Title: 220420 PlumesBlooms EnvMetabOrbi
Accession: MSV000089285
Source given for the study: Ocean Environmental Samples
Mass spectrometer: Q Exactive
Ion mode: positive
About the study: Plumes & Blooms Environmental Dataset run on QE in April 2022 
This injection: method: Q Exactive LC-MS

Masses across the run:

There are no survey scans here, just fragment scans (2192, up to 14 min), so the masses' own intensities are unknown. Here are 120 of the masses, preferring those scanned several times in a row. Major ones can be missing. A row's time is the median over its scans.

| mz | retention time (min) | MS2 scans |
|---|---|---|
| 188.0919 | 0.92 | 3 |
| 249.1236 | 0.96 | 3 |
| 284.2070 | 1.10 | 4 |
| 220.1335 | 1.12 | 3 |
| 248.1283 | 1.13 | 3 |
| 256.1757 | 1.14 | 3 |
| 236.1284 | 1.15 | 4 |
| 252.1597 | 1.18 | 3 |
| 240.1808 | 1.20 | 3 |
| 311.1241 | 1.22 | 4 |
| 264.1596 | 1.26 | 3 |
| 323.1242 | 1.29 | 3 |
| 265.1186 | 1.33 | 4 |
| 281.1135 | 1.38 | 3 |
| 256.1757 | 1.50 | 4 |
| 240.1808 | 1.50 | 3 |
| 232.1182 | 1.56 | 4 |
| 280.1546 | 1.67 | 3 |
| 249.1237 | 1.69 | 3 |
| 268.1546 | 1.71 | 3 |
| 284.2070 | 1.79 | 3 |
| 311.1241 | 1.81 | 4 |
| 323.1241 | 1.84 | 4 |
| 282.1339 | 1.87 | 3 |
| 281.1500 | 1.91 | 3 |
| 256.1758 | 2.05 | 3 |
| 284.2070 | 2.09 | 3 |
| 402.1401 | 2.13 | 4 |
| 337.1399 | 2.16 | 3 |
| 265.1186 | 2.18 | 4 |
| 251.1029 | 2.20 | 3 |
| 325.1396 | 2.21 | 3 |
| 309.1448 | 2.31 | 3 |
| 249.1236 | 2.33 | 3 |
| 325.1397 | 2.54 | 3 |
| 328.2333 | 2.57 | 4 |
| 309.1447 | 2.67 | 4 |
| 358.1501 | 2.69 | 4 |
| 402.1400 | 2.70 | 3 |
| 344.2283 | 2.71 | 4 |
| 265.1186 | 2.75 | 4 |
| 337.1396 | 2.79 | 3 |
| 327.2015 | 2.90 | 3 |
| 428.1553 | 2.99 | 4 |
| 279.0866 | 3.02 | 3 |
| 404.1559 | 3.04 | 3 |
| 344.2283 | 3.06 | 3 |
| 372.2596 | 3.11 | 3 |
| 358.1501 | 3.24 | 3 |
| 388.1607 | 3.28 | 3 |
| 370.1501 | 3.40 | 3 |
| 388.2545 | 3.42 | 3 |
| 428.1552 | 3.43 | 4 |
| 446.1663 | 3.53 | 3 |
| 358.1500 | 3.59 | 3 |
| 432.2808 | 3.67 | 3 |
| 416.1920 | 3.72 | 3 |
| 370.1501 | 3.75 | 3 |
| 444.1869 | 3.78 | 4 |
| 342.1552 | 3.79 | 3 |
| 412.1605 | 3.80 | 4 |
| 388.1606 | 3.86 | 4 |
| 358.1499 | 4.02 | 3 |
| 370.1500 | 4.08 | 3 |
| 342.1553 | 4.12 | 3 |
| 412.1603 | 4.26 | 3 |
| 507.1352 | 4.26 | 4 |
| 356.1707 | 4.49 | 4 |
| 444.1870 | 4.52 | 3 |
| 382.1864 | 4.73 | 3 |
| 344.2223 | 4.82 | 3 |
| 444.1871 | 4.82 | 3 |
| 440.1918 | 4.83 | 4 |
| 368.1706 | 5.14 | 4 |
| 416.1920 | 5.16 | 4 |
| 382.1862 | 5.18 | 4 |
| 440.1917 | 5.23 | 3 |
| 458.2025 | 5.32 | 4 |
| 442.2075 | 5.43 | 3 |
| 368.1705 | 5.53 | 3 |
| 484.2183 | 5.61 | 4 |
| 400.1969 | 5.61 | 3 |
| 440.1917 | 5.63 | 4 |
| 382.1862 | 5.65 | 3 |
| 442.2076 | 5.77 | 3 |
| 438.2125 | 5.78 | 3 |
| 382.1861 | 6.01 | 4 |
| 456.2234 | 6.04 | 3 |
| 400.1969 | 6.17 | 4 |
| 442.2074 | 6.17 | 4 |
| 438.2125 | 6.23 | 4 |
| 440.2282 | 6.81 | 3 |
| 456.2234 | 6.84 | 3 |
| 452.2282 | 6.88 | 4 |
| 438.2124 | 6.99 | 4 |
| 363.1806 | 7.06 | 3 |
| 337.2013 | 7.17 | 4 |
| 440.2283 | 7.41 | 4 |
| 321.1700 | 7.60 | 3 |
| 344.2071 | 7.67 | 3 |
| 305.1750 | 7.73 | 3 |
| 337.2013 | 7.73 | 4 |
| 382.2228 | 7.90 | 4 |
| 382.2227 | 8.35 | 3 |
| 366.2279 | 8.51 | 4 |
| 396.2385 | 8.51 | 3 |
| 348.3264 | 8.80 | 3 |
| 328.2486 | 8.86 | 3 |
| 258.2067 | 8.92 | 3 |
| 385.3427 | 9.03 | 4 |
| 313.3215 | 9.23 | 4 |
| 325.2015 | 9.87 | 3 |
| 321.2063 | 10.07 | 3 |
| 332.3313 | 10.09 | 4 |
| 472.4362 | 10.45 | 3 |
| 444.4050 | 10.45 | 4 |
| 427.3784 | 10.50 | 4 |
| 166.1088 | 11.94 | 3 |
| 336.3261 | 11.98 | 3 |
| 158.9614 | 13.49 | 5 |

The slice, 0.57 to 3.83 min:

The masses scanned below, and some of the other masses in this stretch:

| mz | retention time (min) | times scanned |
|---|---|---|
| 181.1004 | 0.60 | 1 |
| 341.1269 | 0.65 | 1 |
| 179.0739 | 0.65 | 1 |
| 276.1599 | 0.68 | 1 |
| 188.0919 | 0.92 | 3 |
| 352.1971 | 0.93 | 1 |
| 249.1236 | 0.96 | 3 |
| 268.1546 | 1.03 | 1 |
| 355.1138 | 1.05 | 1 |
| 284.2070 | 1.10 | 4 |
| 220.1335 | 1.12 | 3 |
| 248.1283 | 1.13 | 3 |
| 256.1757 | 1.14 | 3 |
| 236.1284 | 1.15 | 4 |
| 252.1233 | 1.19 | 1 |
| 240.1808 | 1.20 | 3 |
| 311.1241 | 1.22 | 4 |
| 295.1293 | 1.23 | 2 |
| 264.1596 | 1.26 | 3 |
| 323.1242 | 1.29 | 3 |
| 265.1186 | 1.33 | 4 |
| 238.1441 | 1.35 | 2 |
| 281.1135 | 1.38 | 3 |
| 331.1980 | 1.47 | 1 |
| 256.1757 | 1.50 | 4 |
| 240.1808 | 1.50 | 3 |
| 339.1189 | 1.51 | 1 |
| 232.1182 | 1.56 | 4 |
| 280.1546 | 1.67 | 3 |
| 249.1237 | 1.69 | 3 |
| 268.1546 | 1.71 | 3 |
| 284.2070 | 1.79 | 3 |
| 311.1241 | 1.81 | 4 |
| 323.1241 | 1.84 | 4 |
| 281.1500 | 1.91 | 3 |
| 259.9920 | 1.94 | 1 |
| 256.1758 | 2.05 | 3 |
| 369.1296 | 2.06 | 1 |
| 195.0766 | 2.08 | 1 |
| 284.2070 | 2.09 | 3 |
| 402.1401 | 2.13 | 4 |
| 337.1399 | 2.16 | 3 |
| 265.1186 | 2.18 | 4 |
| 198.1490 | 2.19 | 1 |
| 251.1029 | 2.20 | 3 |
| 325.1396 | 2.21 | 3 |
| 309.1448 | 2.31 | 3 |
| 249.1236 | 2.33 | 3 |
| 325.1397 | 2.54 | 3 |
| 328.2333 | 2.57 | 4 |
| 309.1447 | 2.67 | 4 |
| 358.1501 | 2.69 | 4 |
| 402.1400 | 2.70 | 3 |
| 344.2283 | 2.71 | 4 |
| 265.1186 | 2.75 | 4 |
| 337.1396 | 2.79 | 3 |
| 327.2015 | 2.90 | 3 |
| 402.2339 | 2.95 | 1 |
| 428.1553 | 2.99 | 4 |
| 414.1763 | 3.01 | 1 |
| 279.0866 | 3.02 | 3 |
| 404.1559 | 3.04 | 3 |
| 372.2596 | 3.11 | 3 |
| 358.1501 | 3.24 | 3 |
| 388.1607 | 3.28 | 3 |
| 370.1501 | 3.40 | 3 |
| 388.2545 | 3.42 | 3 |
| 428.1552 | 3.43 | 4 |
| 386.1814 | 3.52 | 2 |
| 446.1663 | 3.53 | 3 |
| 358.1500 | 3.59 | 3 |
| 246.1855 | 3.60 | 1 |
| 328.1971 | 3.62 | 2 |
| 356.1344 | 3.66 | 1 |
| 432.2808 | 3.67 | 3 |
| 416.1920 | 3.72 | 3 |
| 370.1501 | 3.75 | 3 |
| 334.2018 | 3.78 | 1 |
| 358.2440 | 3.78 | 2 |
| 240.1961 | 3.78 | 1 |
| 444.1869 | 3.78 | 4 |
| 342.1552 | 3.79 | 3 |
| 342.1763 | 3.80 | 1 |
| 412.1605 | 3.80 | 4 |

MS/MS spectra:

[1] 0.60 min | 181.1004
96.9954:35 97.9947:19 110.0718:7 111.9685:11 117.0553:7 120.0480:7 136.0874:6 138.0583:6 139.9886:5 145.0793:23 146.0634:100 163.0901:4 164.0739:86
Mass differences fit NH3 to 164.0739, H2O + NH3 to 146.0634, 2 H2O to 145.0793.

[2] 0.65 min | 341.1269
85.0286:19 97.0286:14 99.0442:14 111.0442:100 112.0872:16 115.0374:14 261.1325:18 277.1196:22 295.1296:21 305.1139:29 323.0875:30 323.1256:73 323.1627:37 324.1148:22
By mass alone: 112.0872 C5H10N3+, 111.0442 C6H7O2+, 99.0442 C5H7O2+, 97.0286 C5H5O2+, 85.0286 C4H5O2+.

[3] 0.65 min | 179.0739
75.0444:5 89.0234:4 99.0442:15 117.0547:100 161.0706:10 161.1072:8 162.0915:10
Assigned product ions: 117.0547 C5H9O3+, 99.0442 C5H7O2+, 75.0444 C3H7O2+. Likely formula C7H15O3S ([M]+, ion C7H15O3S+).
Ranked candidates for C7H15O3S [M]+: 0.41 (4-carboxy-3-hydroxybutyl)-dimethylsulfanium, C[S+](C)CCC(O)CC(=O)O | 0.03 COC(=O)C(O)CC[S+](C)C (in silico) | 0.56 not listed

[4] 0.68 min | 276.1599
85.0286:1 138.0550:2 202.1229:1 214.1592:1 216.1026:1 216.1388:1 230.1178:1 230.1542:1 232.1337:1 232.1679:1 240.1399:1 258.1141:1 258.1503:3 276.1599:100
Mass differences fit H2O to 258.1503, CH2O2 to 230.1542, C2H6O to 230.1178, C2H4O2 to 216.1388. Assigned ions: 230.1542 C15H20NO+, 216.1388 C14H18NO+, 214.1592 C15H20N+, 138.0550 C7H8NO2+. Composition C16H22NO3+; not identified further.
Ranked candidates for C16H21NO3 [M+H]+: 0.11 O=C1CC2=C(CCCN3CCC4=CCC(O)CC423)CO1 | 0.07 Annotine, CC12CC34C5CCCN3CC=CC4(O)C1CC5OC2=O | 0.05 Annotinine, CC1CC23C4CCCN2CC2OC2C13C1CC4OC1=O | 0.77 not listed

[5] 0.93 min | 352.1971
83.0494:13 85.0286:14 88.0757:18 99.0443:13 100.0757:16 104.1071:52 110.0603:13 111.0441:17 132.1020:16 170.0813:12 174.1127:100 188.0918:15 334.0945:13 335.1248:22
Tentative formulas, best first: C15H30NO8+ 0.73. Assuming C15H30NO8+: assigned ions: 188.0918 C8H14NO4+, 174.1127 C8H16NO3+, 111.0441 C6H7O2+.

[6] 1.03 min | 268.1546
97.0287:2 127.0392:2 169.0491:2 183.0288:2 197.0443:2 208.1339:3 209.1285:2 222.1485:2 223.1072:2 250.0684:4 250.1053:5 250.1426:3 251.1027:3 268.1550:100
Mass differences fit CH2O2 to 222.1485, C2H4O2 to 208.1339. Ion formula probably C14H22NO4+.

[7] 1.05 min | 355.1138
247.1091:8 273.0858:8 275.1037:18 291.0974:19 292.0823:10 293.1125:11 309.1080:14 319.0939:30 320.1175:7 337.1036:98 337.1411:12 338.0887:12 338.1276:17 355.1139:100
Mass differences fit H2O to 337.1036, 2 H2O to 319.0939, CH2O2 to 309.1080, CH2O2 + H2O to 291.0974. Fragment formulas: 337.1036 C15H17N2O7+, 319.0939 C15H15N2O6+, 291.0974 C14H15N2O5+, 275.1037 C14H15N2O4+. Likely formula C15H18N2O8 ([M+H]+, ion C15H19N2O8+).

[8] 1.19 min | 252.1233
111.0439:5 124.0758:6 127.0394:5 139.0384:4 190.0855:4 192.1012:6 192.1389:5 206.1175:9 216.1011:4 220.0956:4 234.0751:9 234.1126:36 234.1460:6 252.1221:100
Mass differences fit H2O to 234.1126, CH2O2 to 206.1175, C2H4O2 to 192.1012. Fragment formulas: 234.1126 C13H16NO3+, 206.1175 C12H16NO2+. Likely formula C13H17NO4 ([M+H]+, ion C13H18NO4+).

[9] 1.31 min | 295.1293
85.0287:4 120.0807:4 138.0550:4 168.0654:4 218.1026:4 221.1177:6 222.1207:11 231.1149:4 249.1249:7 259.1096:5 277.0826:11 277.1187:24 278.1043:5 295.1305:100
Mass differences fit H2O to 277.1187, CH2O2 to 249.1249. Composition C14H19N2O5+; not identified further. A better scan would help confirm this.
Ranked candidates for C14H18N2O5 [M+H]+: 0.45 NC(=O)CCC(NC(Cc1ccccc1)C(=O)O)C(=O)O | 0.09 Glutamylphenylalanine, NC(CCC(=O)NC(Cc1ccccc1)C(=O)O)C(=O)O | 0.46 not listed

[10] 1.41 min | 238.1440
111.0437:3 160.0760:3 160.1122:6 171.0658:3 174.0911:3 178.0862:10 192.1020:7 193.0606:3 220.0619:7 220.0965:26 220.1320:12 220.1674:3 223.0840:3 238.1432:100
Mass differences fit C2H6O to 192.1020. Assigned product ions: 192.1020 C11H14NO2+, 178.0862 C10H12NO2+. Ion formula probably C13H20NO3+.

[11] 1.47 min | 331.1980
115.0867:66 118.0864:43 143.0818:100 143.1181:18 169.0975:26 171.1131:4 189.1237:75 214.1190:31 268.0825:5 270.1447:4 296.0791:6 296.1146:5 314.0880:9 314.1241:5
Fragments: 214.1190 C9H16N3O3+, 189.1237 C8H17N2O3+, 169.0975 C8H13N2O2+, 143.0818 C6H11N2O2+, 118.0864 C5H12NO2+, 115.0867 C5H11N2O+. Tentatively CC(N)C(=O)NC(C)C(=O)NC(C)C(=O)NC(C(=O)O)C(C)C or a related isomer (C14H26N4O5, [M+H]+).
Ranked candidates for C14H26N4O5 [M+H]+: 0.44 CC(N)C(=O)NC(C)C(=O)NC(C)C(=O)NC(C(=O)O)C(C)C | 0.56 not listed

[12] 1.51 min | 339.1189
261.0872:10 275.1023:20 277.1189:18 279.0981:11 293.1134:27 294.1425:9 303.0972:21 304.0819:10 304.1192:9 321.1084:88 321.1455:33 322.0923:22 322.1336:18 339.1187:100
Mass differences fit NH3 to 322.0923, H2O to 321.1084, 2 H2O to 303.0972, CH2O2 to 293.1134. Fragments: 322.0923 C15H16NO7+, 321.1084 C15H17N2O6+, 303.0972 C15H15N2O5+, 293.1134 C14H17N2O5+. Likely formula C15H18N2O7 ([M+H]+, ion C15H19N2O7+).

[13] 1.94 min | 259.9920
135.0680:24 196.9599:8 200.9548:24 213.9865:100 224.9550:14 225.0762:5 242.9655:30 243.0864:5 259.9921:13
Mass differences fit NH3 to 242.9655, H2O + NH3 to 224.9550, CH2O2 to 213.9865. Fragments: 242.9655 C9H8BrO3+, 213.9865 C8H9BrNO+. Likely 3-Bromo-tyrosine, NC(Cc1ccc(O)c(Br)c1)C(=O)O (C9H10BrNO3, [M+H]+). Class: Carboxylic acids and derivatives.
Ranked candidates for C9H10BrNO3 [M+H]+: 0.74 3-Bromo-tyrosine, NC(Cc1ccc(O)c(Br)c1)C(=O)O | 0.26 not listed

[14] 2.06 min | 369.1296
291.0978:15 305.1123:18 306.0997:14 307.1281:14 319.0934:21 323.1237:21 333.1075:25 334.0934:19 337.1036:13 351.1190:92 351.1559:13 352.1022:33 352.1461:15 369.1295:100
Mass differences fit NH3 to 352.1022, H2O to 351.1190, 2 H2O to 333.1075, CH2O2 to 323.1237. Fragment formulas: 352.1022 C16H18NO8+, 351.1190 C16H19N2O7+. Likely formula C16H20N2O8 ([M+H]+, ion C16H21N2O8+).

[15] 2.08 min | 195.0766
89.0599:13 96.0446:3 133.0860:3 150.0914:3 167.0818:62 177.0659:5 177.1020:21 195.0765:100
Mass differences fit CO to 167.0818. Fragment formulas: 177.0659 C9H9N2O2+, 167.0818 C8H11N2O2+. Likely formula C9H10N2O3 ([M+H]+, ion C9H11N2O3+).

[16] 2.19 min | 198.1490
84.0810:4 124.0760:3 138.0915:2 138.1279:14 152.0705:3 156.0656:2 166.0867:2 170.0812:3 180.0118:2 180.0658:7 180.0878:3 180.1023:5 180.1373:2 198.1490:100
Mass differences fit C2H4O2 to 138.1279. Peaks explained: 138.1279 C9H16N+, 138.0915 C8H12NO+, 124.0760 C7H10NO+, 84.0810 C5H10N+. Composition C11H20NO2+; not identified further.

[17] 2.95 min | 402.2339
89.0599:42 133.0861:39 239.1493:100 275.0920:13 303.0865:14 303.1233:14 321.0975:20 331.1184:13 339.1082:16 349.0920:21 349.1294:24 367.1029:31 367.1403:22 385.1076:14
Ion formula probably C16H36NO10+. This spectrum alone may not be enough to confirm it. Some main peaks are unassigned, so the spectrum may be mixed.

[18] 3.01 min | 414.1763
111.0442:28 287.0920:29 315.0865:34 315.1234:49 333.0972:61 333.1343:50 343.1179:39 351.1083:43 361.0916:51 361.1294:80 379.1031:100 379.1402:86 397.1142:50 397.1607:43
Mass differences fit H2O + NH3 to 379.1402. Assigned ions: 379.1402 C19H23O8+, 361.1294 C19H21O7+, 333.0972 C17H17O7+. Likely formula C19H24O9 ([M+NH4]+, ion C19H28NO9+).

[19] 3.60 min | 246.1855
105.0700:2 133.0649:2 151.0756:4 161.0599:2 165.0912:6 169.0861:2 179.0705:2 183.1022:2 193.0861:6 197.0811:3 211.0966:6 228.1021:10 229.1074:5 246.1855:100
By mass alone: 105.0700 C8H9+.

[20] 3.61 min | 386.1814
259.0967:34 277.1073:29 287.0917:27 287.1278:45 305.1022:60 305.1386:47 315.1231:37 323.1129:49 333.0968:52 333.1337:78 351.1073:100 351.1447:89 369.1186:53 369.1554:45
Mass differences fit NH3 to 369.1554, H2O + NH3 to 351.1447. Likely formula C18H24O8 ([M+NH4]+, ion C18H28NO8+).

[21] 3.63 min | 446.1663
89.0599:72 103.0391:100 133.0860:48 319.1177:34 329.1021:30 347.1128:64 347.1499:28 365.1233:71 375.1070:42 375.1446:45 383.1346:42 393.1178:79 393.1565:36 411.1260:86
Fragment formulas: 393.1178 C19H21O9+, 365.1233 C18H21O8+, 103.0391 C4H7O3+, 89.0599 C4H9O2+. Likely formula C19H24O11 ([M+NH4]+, ion C19H28NO11+).

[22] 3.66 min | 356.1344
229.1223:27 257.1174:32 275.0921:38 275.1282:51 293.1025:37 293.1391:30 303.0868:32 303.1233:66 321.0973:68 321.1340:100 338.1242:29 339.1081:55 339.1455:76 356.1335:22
Mass differences fit NH3 to 339.1081, H2O to 338.1242, H2O + NH3 to 321.0973. Fragment formulas: 339.1081 C16H19O8+, 321.0973 C16H17O7+, 293.1025 C15H17O6+, 275.0921 C15H15O5+. Composition C16H22NO8+; not identified further.

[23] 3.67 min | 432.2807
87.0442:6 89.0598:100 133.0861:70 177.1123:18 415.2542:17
Mass differences fit NH3 to 415.2542. Peaks explained: 415.2542 C18H39O10+, 177.1123 C8H17O4+, 133.0861 C6H13O3+, 89.0598 C4H9O2+. Likely Nonaethylene glycol, OCCOCCOCCOCCOCCOCCOCCOCCOCCO (C18H38O10, [M+NH4]+). Class: Organooxygen compounds.
Ranked candidates for C18H38O10 [M+NH4]+: 0.88 Nonaethylene glycol, OCCOCCOCCOCCOCCOCCOCCOCCOCCO | 0.12 not listed

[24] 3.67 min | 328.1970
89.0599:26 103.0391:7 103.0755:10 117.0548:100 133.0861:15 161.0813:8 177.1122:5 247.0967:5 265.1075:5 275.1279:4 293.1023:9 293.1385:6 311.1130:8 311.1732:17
Fragments: 133.0861 C6H13O3+, 117.0548 C5H9O3+, 103.0755 C5H11O2+, 89.0599 C4H9O2+. Tentatively COC(=O)COCCOCCOCCOCCOCCO or a related isomer (C13H26O8, [M+NH4]+).
Ranked candidates for C13H26O8 [M+NH4]+: 0.24 COC(=O)COCCOCCOCCOCCOCCO | 0.76 not listed

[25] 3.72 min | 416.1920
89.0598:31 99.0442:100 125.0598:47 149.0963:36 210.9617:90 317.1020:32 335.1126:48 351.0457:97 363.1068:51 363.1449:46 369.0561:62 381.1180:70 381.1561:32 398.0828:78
Mass differences fit H2O + NH3 to 381.1561. Likely formula C19H26O9 ([M+NH4]+, ion C19H30NO9+). A better scan would help confirm this.

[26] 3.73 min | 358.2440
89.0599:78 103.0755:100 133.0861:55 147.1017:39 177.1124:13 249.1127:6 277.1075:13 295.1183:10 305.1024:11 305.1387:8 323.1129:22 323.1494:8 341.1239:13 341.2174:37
Mass differences fit NH3 to 341.2174. Assigned product ions: 147.1017 C7H15O3+, 133.0861 C6H13O3+, 103.0755 C5H11O2+, 89.0599 C4H9O2+. Tentatively COCCOCCOCCOCCOCCOCCOCCO or a related isomer (C15H32O8, [M+NH4]+). Class: Organooxygen compounds.
Ranked candidates for C15H32O8 [M+NH4]+: 0.40 COCCOCCOCCOCCOCCOCCOCCO | 0.60 not listed

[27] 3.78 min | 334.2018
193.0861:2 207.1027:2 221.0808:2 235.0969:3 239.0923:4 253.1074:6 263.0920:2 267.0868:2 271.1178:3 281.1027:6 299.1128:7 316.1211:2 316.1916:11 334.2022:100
Mass differences fit H2O to 316.1916. Assigned ions: 316.1916 C19H26NO3+, 235.0969 C13H15O4+, 221.0808 C12H13O4+, 207.1027 C12H15O3+. Likely formula C19H27NO4 ([M+H]+, ion C19H28NO4+).

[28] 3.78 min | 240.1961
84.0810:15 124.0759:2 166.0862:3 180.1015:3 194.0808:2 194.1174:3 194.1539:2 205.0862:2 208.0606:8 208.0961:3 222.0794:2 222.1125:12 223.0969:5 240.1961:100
Mass differences fit C2H6O to 194.1539. Ion formula probably C14H26NO2+. This spectrum alone may not be enough to confirm it.

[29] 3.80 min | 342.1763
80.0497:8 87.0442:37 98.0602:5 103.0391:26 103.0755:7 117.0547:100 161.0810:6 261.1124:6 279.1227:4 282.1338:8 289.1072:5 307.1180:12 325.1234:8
Fragments: 117.0547 C5H9O3+, 103.0391 C4H7O3+, 87.0442 C4H7O2+. Tentatively COC(=O)COCCOCCOCCOCCOCC(=O)O or a related isomer (C13H24O9, [M+NH4]+). Class: Carboxylic acids and derivatives.
Ranked candidates for C13H24O9 [M+NH4]+: 0.24 COC(=O)COCCOCCOCCOCCOCC(=O)O | 0.76 not listed

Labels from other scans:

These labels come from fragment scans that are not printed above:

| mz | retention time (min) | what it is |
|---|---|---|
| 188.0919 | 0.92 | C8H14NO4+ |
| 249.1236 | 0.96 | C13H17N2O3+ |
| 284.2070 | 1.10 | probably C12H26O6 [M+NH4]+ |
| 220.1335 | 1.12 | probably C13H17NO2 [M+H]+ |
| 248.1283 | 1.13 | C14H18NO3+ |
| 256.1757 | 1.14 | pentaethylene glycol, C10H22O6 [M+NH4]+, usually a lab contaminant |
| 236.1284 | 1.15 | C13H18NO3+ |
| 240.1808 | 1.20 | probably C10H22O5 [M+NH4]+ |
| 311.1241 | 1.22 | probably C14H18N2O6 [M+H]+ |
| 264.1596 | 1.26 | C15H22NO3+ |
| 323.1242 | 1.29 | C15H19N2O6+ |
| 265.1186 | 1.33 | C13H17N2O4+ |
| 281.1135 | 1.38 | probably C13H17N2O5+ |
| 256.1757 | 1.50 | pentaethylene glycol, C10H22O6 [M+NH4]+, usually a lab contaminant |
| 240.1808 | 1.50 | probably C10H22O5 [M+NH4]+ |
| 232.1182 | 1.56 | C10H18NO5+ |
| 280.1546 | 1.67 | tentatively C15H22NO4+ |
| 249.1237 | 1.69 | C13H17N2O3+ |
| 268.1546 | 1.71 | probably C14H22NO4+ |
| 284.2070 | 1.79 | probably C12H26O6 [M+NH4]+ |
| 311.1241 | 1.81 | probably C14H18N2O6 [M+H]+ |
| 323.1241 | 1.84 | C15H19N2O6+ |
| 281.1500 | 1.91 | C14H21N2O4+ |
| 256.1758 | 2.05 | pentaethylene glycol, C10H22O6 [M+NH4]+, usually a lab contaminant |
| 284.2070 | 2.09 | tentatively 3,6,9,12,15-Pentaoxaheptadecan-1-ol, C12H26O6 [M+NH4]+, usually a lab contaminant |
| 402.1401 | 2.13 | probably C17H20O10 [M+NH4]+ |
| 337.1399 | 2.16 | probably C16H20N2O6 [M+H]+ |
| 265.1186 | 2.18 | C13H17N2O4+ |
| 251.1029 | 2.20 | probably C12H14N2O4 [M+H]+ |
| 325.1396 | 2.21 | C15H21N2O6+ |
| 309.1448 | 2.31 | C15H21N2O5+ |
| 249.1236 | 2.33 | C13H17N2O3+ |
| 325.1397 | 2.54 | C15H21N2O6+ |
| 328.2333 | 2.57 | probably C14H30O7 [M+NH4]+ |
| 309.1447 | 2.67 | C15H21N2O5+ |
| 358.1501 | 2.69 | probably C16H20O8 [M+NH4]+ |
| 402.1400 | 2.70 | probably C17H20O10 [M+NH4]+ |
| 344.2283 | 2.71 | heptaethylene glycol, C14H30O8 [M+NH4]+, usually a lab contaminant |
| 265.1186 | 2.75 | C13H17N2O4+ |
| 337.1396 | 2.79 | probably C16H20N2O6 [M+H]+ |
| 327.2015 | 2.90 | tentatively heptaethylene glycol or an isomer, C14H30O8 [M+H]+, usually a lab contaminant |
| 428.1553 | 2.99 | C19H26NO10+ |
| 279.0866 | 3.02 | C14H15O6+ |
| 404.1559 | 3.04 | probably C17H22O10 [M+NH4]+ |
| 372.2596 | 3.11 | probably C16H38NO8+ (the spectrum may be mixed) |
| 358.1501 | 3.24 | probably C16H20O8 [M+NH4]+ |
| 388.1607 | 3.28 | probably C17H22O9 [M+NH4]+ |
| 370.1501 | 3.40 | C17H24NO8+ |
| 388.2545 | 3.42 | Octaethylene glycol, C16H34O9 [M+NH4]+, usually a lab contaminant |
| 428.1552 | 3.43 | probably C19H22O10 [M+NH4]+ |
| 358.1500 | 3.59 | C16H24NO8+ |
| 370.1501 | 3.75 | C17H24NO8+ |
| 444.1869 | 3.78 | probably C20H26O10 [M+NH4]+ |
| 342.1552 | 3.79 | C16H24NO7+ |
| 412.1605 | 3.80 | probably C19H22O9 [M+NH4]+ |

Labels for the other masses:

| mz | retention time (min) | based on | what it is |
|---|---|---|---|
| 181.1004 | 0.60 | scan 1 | unknown |
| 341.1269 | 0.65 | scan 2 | unknown |
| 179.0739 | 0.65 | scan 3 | probably C7H15O3S [M]+ |
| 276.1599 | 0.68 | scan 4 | C16H22NO3+ |
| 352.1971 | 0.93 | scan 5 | unknown |
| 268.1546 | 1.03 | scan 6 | tentatively C14H22NO4+ |
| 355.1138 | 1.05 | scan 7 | probably C15H18N2O8 [M+H]+ |
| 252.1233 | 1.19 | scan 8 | probably C13H17NO4 [M+H]+ |
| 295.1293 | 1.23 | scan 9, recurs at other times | probably C14H19N2O5+ (perhaps background, or a peak's tail) |
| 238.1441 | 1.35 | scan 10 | tentatively C13H20NO3+ |
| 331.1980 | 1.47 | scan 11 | tentatively CC(N)C(=O)NC(C)C(=O)NC(C)C(=O)NC(C(=O)O)C(C)C or an isomer, C14H26N4O5 [M+H]+ |
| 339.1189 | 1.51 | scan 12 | probably C15H18N2O7 [M+H]+ |
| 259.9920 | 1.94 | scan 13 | likely 3-Bromo-tyrosine, C9H10BrNO3 [M+H]+ |
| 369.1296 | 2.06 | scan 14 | probably C16H20N2O8 [M+H]+ |
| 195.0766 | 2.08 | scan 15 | probably C9H10N2O3 [M+H]+ |
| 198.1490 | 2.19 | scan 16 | probably C11H20NO2+ |
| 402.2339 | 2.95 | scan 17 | tentatively C16H36NO10+ (the spectrum may be mixed) |
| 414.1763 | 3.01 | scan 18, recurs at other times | probably C19H24O9 [M+NH4]+ (perhaps background, or a peak's tail) |
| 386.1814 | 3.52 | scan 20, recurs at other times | probably C18H24O8 [M+NH4]+ (perhaps background, or a peak's tail) |
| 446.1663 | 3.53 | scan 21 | probably C19H24O11 [M+NH4]+ |
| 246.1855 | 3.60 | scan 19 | unknown |
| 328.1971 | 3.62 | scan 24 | tentatively COC(=O)COCCOCCOCCOCCOCCO or an isomer, C13H26O8 [M+NH4]+, usually a lab contaminant |
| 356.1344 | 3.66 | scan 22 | C16H22NO8+ |
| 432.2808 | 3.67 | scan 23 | likely Nonaethylene glycol, C18H38O10 [M+NH4]+, usually a lab contaminant |
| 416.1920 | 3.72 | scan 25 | probably C19H26O9 [M+NH4]+ |
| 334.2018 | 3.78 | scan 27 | probably C19H27NO4 [M+H]+ |
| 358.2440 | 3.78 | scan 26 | tentatively COCCOCCOCCOCCOCCOCCOCCO or an isomer, C15H32O8 [M+NH4]+, usually a lab contaminant |
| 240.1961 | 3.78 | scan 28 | tentatively C14H26NO2+ |
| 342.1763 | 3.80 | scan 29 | tentatively COC(=O)COCCOCCOCCOCCOCC(=O)O or an isomer, C13H24O9 [M+NH4]+, usually a lab contaminant |